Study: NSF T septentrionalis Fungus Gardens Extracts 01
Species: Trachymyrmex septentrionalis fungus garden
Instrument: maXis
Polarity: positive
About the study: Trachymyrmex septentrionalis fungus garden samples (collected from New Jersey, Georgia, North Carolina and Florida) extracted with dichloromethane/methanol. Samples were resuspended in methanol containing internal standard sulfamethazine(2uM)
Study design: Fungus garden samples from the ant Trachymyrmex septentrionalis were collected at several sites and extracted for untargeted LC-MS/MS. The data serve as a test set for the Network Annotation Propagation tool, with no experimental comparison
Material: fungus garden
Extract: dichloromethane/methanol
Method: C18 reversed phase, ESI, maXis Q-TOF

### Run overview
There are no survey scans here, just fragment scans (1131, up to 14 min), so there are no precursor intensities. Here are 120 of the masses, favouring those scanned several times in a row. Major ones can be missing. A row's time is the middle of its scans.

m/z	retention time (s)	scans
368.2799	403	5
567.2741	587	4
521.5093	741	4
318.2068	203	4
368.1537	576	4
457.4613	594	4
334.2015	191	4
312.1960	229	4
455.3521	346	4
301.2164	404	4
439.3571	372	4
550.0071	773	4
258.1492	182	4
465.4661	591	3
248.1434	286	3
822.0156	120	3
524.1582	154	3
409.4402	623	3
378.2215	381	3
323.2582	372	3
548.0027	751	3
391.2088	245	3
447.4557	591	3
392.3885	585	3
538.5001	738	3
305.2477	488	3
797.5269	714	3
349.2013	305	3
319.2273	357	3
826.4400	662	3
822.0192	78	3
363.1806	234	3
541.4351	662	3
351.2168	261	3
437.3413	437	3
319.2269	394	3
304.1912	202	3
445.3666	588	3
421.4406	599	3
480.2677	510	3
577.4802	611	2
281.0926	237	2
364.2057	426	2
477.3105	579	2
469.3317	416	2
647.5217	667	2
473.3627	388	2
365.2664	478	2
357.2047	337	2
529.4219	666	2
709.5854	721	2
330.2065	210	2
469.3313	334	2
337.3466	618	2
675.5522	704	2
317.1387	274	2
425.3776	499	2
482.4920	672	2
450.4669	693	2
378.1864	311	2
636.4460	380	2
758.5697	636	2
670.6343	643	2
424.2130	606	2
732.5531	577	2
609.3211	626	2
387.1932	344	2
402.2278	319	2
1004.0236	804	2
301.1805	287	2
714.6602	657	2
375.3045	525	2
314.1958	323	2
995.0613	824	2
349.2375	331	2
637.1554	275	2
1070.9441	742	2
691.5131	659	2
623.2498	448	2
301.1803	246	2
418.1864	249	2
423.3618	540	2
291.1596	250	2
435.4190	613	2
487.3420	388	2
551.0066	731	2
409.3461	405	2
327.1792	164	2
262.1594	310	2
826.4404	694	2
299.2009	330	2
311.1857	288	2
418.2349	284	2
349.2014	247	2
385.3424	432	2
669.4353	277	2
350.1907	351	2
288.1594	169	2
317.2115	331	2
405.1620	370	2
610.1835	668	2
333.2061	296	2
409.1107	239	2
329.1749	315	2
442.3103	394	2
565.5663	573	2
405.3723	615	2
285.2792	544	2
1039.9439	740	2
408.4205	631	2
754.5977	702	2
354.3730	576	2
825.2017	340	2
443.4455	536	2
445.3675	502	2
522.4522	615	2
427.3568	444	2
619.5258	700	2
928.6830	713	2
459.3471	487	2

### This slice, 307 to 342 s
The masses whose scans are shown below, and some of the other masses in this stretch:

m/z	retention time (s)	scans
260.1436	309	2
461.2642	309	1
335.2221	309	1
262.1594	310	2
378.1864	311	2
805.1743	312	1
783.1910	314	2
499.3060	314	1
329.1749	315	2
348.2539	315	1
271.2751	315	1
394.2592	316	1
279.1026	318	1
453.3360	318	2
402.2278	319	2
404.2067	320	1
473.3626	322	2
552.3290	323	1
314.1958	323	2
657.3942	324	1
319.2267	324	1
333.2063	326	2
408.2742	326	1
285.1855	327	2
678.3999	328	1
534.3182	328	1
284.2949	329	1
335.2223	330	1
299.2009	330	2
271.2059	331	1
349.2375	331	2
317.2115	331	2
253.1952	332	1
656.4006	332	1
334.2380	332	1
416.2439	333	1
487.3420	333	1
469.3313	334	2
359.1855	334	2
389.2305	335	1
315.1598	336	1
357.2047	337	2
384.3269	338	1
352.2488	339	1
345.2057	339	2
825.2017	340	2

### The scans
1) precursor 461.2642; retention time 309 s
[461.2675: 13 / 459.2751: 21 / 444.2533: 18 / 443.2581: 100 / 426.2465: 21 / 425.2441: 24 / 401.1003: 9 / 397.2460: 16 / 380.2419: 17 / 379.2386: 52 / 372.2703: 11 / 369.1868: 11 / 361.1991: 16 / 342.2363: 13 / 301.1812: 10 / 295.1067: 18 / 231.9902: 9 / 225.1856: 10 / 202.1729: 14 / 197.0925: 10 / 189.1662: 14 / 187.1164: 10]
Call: Best ion formula, uncertain: C25H37N2O6+.

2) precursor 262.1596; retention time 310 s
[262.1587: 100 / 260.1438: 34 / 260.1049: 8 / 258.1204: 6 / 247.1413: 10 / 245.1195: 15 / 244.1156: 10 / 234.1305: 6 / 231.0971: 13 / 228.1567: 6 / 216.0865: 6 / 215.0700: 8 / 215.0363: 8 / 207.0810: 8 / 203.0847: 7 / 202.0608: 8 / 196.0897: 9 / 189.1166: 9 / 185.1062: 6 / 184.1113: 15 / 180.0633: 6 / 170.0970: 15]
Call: Best ion formula, uncertain: C19H20N+. A better scan would help confirm this.

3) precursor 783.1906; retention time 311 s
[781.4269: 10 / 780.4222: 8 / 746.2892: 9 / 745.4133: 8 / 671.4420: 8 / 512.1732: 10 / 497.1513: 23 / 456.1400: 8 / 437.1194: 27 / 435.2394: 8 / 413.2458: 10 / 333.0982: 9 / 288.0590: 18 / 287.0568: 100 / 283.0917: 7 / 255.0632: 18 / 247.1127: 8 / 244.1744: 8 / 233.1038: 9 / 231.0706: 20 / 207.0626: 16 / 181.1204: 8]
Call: Best ion formula, uncertain: C41H35O16+. This ion alone may not settle the call.

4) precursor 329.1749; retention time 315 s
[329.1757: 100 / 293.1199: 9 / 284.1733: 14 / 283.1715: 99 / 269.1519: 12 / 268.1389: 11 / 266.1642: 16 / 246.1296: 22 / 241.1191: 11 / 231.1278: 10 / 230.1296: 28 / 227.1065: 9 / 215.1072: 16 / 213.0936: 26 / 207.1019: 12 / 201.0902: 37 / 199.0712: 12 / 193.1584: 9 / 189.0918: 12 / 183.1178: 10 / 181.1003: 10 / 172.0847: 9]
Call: Likely formula C20H24O4 ([M+H]+, ion C20H25O4+).

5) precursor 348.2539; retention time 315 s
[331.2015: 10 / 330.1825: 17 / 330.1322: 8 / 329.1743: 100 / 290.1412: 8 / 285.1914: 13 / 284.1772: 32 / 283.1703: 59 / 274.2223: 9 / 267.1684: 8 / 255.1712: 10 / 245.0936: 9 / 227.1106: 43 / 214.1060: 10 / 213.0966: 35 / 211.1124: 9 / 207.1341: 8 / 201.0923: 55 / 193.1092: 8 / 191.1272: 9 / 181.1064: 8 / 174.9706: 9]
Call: Best ion formula, uncertain: C21H34NO3+. A better scan would help confirm this. Much of the strong signal is not assigned to this ion.

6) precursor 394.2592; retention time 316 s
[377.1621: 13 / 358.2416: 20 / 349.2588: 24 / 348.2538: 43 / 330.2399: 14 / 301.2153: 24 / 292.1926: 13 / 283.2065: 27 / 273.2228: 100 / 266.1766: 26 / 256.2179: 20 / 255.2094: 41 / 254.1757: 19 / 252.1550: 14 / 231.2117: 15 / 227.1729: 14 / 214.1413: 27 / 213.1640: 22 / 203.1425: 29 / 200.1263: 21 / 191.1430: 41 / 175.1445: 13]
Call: Likely formula C22H35NO5 ([M+H]+, ion C22H36NO5+).

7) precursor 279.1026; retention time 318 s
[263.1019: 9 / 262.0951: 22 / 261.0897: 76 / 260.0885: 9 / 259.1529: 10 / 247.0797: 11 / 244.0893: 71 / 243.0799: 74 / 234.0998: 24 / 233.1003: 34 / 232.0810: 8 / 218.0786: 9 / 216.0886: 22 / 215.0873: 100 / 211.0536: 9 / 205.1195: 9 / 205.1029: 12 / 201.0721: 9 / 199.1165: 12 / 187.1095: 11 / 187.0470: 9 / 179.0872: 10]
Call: Neutral losses: CH2O2 + H2O to 215.0873, C2H2O3 to 205.1029.

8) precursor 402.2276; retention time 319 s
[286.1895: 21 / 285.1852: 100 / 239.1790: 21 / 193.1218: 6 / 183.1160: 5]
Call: Best ion formula, uncertain: C23H32NO5+. A better scan would help confirm this. (p = 0.77).
Peak formulas, by exact mass: 183.1160 C14H15+; 193.1218 C12H17O2+; 239.1790 C18H23+; 285.1852 C19H25O2+

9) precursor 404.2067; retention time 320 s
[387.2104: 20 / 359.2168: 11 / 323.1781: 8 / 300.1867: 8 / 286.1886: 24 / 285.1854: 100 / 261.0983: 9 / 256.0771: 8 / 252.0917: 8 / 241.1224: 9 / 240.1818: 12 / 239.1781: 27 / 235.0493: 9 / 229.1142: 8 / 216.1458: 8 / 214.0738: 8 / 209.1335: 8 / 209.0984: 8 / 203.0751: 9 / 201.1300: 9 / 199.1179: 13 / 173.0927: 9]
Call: Best ion formula, uncertain: C22H30NO6+. A better scan would help confirm this. (p = 0.83).
Peak formulas, by exact mass: 239.1781 C18H23+; 241.1224 C16H17O2+; 285.1854 C19H25O2+

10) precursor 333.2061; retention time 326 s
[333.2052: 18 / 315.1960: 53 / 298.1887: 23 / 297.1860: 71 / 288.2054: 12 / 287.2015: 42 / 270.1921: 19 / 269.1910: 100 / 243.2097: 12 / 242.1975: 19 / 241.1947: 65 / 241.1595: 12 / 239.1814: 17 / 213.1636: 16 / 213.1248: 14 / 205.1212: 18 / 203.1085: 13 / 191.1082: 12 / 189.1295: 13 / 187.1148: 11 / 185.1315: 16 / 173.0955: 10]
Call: Likely formula C20H28O4 ([M+H]+, ion C20H29O4+). (p = 0.97).
Peak formulas, by exact mass: 173.0955 C12H13O+; 185.1315 C14H17+; 205.1212 C13H17O2+; 213.1636 C16H21+; 241.1595 C17H21O+ (C3H8O3 lost); 241.1947 C18H25+ (C2H4O4 lost); 243.2097 C18H27+ (C2H2O4 lost); 269.1910 C19H25O+ (CH2O2 + H2O lost); 287.2015 C19H27O2+ (CH2O2 lost); 297.1860 C20H25O2+ (2 H2O lost); 315.1960 C20H27O3+ (H2O lost); 333.2052 precursor

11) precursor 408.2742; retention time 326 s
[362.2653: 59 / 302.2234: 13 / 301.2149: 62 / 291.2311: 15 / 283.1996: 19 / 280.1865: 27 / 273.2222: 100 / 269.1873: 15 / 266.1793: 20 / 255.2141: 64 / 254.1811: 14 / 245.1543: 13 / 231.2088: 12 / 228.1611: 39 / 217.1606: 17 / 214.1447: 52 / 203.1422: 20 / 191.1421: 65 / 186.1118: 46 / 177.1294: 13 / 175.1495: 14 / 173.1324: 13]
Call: Ion formula C23H38NO5+; adduct and structure open.

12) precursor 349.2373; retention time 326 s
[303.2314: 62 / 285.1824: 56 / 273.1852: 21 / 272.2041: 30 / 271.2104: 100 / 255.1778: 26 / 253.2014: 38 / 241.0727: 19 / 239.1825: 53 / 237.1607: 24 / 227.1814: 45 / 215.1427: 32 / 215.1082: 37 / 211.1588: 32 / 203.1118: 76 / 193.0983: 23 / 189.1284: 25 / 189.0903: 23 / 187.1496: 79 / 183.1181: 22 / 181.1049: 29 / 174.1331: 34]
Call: Best ion formula, uncertain: C21H33O4+. Much of the strong signal is not assigned to this ion.

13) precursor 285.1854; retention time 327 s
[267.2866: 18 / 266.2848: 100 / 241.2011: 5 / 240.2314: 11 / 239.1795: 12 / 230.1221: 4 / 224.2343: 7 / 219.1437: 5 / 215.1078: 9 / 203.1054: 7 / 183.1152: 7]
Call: Best ion formula, uncertain: C19H25O2+. A better scan would help confirm this. Much of the strong signal is not assigned to this ion.

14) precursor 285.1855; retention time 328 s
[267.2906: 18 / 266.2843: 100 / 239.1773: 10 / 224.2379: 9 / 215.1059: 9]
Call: Ion formula C19H25O2+; adduct and structure open. A better scan would help confirm this. Much of the strong signal is not assigned to this ion.

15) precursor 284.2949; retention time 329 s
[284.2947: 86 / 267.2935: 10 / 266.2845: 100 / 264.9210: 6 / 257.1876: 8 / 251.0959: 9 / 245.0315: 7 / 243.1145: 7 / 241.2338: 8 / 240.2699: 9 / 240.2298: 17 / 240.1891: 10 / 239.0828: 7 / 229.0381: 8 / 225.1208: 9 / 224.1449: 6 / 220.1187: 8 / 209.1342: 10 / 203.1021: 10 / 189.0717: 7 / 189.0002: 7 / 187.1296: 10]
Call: Ion formula C18H38NO+; adduct and structure open. (p = 0.98).
Peak formulas, by exact mass: 266.2845 C18H36N+ (H2O lost); 284.2947 precursor

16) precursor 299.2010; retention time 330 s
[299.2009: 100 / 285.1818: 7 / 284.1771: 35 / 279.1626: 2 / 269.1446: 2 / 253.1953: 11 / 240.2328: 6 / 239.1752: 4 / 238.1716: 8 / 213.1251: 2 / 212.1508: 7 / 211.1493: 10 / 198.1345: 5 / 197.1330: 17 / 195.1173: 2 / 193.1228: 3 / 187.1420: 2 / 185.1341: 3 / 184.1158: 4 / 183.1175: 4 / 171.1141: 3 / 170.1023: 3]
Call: Ion formula C20H27O2+; adduct and structure open. A better scan would help confirm this. (p = 0.92).
Peak formulas, by exact mass: 183.1175 C14H15+; 193.1228 C12H17O2+; 195.1173 C15H15+; 197.1330 C15H17+; 238.1716 C18H22+•; 253.1953 C19H25+ (CH2O2 lost); 284.1771 C19H24O2+•; 299.2009 precursor

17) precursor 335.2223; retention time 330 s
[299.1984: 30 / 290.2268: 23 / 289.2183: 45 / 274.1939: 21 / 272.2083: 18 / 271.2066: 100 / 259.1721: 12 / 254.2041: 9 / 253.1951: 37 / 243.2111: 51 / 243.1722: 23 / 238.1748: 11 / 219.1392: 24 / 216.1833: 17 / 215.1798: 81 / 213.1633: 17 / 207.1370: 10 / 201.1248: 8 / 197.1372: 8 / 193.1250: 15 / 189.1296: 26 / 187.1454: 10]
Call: Likely formula C20H30O4 ([M+H]+, ion C20H31O4+). A better scan would help confirm this. (p = 0.85).
Peak formulas, by exact mass: 207.1370 C13H19O2+; 213.1633 C16H21+; 215.1798 C16H23+; 243.2111 C18H27+ (C2H4O4 lost); 253.1951 C19H25+; 271.2066 C19H27O+ (CH2O2 + H2O lost)

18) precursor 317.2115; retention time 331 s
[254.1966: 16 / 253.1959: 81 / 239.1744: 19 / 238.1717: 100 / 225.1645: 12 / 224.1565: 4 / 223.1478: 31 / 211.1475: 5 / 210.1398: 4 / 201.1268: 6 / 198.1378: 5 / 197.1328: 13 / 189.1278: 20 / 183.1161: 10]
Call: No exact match. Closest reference: Pterosin A, Cc1cc2c(c(C)c1CCO)C(=O)C(C)(CO)C2 ([M+H]+ 249.1485), shifted by +68.0626 (+C5H8). Likely C20H28O3, observed as [M+H]+. The formula is firmer than the structure.
Peak formulas, by exact mass: 183.1161 C14H15+; 197.1328 C15H17+; 201.1268 C14H17O+; 211.1475 C16H19+; 223.1478 C17H19+; 225.1645 C17H21+ (C3H8O3 lost); 238.1717 C18H22+•; 253.1959 C19H25+ (CH2O2 + H2O lost)

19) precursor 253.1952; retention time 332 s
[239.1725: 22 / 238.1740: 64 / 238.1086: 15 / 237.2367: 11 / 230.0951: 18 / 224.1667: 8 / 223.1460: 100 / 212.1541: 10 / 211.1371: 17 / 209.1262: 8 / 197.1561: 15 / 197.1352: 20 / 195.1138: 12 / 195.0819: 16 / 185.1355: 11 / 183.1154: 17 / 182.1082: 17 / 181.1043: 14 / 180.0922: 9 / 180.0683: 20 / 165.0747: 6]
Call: Best ion formula, uncertain: C19H25+. May be an in-source fragment. Much of the strong signal is not assigned to this ion.

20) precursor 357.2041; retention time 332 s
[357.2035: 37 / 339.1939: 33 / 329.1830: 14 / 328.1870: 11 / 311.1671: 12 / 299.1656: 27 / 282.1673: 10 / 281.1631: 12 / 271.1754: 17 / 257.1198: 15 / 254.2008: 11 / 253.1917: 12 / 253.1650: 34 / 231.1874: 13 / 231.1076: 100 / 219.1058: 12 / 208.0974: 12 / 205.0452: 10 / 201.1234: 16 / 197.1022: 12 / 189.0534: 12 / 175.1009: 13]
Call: Best ion formula, uncertain: C20H30NaO4+. This ion alone may not settle the call. Much of the strong signal is not assigned to this ion.

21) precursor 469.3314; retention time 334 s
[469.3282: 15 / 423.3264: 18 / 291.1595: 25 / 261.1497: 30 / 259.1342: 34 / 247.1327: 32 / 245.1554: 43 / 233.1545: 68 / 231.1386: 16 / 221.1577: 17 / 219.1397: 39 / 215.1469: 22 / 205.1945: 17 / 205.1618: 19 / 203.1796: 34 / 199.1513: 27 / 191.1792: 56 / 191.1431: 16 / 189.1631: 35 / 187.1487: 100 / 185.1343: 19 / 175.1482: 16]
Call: Ion formula C30H45O4+; adduct and structure open. (p = 1.00).
Peak formulas, by exact mass: 175.1482 C13H19+; 187.1487 C14H19+; 189.1631 C14H21+; 191.1431 C13H19O+; 191.1792 C14H23+; 203.1796 C15H23+; 205.1945 C15H25+; 231.1386 C15H19O2+; 233.1545 C15H21O2+; 247.1327 C15H19O3+; 291.1595 C17H23O4+; 423.3264 C29H43O2+ (CH2O2 lost); 469.3282 precursor

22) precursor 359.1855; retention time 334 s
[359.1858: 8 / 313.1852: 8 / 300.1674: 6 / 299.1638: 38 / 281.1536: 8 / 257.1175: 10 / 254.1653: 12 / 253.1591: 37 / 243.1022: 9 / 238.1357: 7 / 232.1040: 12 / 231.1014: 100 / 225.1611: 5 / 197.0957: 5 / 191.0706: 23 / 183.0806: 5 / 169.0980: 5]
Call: Likely formula C21H26O5 ([M+H]+, ion C21H27O5+). (p = 0.94). Likely class: Prenol lipids.
Peak formulas, by exact mass: 183.0806 C13H11O+; 191.0706 C11H11O3+; 197.0957 C14H13O+; 231.1014 C14H15O3+; 243.1022 C15H15O3+; 253.1591 C18H21O+; 257.1175 C16H17O3+; 281.1536 C19H21O2+ (C2H6O3 lost); 299.1638 C19H23O3+ (C2H4O2 lost); 359.1858 precursor
Chance of each structure for C21H26O5 [M+H]+: COC(=O)C1(C)CCCC2(C)c3ccc(C(C)C(=O)O)cc3C(=O)CC12 (in silico): 8%; COC(=O)C1(C)CCCC2(C)c3cc(OC)cc4c3C(CC12)OC(=O)C4: 3%; COC(=O)C(C)c1ccc2c(c1)C(=O)CC1C(C)(C(=O)O)CCCC21C (in silico): 3%; something else: 86%

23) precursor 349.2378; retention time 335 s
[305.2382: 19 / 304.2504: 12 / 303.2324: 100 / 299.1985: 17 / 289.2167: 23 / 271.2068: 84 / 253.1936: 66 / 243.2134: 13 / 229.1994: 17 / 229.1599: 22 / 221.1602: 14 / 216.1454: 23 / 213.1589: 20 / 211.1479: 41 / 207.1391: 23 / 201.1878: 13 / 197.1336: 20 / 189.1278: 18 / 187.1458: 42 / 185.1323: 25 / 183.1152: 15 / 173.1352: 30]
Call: Ion formula C21H33O4+; adduct and structure open. Much of the strong signal is not assigned to this ion.

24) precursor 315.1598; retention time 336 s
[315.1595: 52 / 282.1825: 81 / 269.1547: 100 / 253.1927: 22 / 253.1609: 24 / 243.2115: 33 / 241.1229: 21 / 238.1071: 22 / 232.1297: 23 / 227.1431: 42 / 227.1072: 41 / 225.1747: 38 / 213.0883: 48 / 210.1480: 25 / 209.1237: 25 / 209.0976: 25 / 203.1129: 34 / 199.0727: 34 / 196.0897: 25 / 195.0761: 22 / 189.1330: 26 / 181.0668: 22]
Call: Neutral losses: CH2O2 to 269.1547.

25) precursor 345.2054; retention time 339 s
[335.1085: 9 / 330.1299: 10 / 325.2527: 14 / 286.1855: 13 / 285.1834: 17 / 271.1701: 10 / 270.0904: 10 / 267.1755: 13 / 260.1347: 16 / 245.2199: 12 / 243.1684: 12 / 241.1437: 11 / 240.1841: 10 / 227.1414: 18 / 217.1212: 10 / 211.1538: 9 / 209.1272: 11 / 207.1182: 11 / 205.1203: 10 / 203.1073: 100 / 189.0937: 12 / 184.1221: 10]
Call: Ion formula C21H29O4+; adduct and structure open.

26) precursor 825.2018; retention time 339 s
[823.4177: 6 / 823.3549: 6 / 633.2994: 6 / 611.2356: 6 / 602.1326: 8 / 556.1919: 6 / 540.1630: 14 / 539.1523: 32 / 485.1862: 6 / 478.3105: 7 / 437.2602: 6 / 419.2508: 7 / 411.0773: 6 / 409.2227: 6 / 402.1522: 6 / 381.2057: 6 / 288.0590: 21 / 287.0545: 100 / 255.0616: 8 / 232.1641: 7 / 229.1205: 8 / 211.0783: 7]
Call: Likely formula C43H36O17 ([M+H]+, ion C43H37O17+). (p = 0.74).
Peak formulas, by exact mass: 287.0545 C15H11O6+; 411.0773 C14H19O14+; 539.1523 C28H27O11+; 540.1630 C28H28O11+•
Chance of each structure for C43H36O17 [M+H]+: CC(=O)OC1C(COC(=O)C=Cc2ccc(O)cc2)OC(Oc2c(-c3ccc(O)cc3)oc3cc(O)cc(O)c3c2=O)C(OC(=O)C=Cc2ccc(O)cc2)C1OC(C)=O: 38%; CC(=O)OCC1OC(Oc2c(-c3ccc(O)cc3)oc3cc(O)cc(O)c3c2=O)C(OC(=O)C=Cc2ccc(O)cc2)C(OC(C)=O)C1OC(=O)C=Cc1ccc(O)cc1: 17%; CC(=O)OC1C(Oc2c(-c3ccc(O)cc3)oc3cc(O)cc(O)c3c2=O)OC(COC(=O)C=Cc2ccc(O)cc2)C(OC(=O)C=Cc2ccc(O)cc2)C1OC(C)=O: 8%; CC(=O)OC1C(Oc2cc(O)c3c(=O)c(O)c(-c4ccc(O)cc4)oc3c2)OC(COC(=O)C=Cc2ccc(O)cc2)C(OC(=O)C=Cc2ccc(O)cc2)C1OC(C)=O: 5%; something else: 32%

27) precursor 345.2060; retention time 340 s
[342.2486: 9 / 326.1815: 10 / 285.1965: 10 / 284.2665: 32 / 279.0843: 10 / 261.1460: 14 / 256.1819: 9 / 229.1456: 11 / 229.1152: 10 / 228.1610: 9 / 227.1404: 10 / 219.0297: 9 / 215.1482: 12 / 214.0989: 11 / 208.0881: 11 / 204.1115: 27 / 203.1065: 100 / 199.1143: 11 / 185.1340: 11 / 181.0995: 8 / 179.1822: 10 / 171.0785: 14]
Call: Best ion formula, uncertain: C21H29O4+.

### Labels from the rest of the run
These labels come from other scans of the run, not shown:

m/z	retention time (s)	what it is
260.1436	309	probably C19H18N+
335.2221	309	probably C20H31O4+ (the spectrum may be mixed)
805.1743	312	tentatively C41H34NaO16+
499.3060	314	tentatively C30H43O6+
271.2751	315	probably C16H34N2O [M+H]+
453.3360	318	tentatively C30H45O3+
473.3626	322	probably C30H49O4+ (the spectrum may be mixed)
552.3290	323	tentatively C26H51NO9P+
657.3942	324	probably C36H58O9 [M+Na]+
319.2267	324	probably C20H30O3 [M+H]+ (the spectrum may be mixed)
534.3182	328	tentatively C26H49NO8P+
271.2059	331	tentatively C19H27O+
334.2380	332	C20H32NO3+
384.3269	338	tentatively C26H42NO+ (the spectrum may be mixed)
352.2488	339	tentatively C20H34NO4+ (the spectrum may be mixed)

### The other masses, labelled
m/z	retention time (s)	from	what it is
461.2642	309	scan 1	tentatively C25H37N2O6+
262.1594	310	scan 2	tentatively C19H20N+
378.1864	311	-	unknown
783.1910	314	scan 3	tentatively C41H35O16+
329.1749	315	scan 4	probably C20H24O4 [M+H]+
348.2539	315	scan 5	tentatively C21H34NO3+ (the spectrum may be mixed)
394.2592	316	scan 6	probably C22H35NO5 [M+H]+
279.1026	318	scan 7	unknown
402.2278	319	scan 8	tentatively C23H32NO5+
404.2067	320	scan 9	tentatively C22H30NO6+
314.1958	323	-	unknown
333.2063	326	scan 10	probably C20H28O4 [M+H]+
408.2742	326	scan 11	probably C23H38NO5+
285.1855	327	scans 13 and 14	tentatively C19H25O2+ (the spectrum may be mixed)
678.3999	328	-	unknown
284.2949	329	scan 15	C18H38NO+
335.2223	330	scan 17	probably C20H30O4 [M+H]+
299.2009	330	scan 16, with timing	probably [M+H-2H2O]+ of the molecule that gives 335.2223 (C20H30O4)
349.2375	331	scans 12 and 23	tentatively C21H33O4+ (the spectrum may be mixed)
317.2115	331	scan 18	probably C20H28O3 [M+H]+
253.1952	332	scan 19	tentatively C19H25+ (the spectrum may be mixed)
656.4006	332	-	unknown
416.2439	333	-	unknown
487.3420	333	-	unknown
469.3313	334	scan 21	C30H45O4+
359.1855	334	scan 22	probably C21H26O5 [M+H]+
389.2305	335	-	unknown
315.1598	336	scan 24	unknown
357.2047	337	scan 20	tentatively C20H30NaO4+ (the spectrum may be mixed)
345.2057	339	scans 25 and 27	probably C21H29O4+
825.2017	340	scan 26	probably C43H36O17 [M+H]+

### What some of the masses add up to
- At 330 s, 2 masses probably come from one molecule, C20H30O4: 335.2223 [M+H]+ and 299.2009 [M+H-2H2O]+.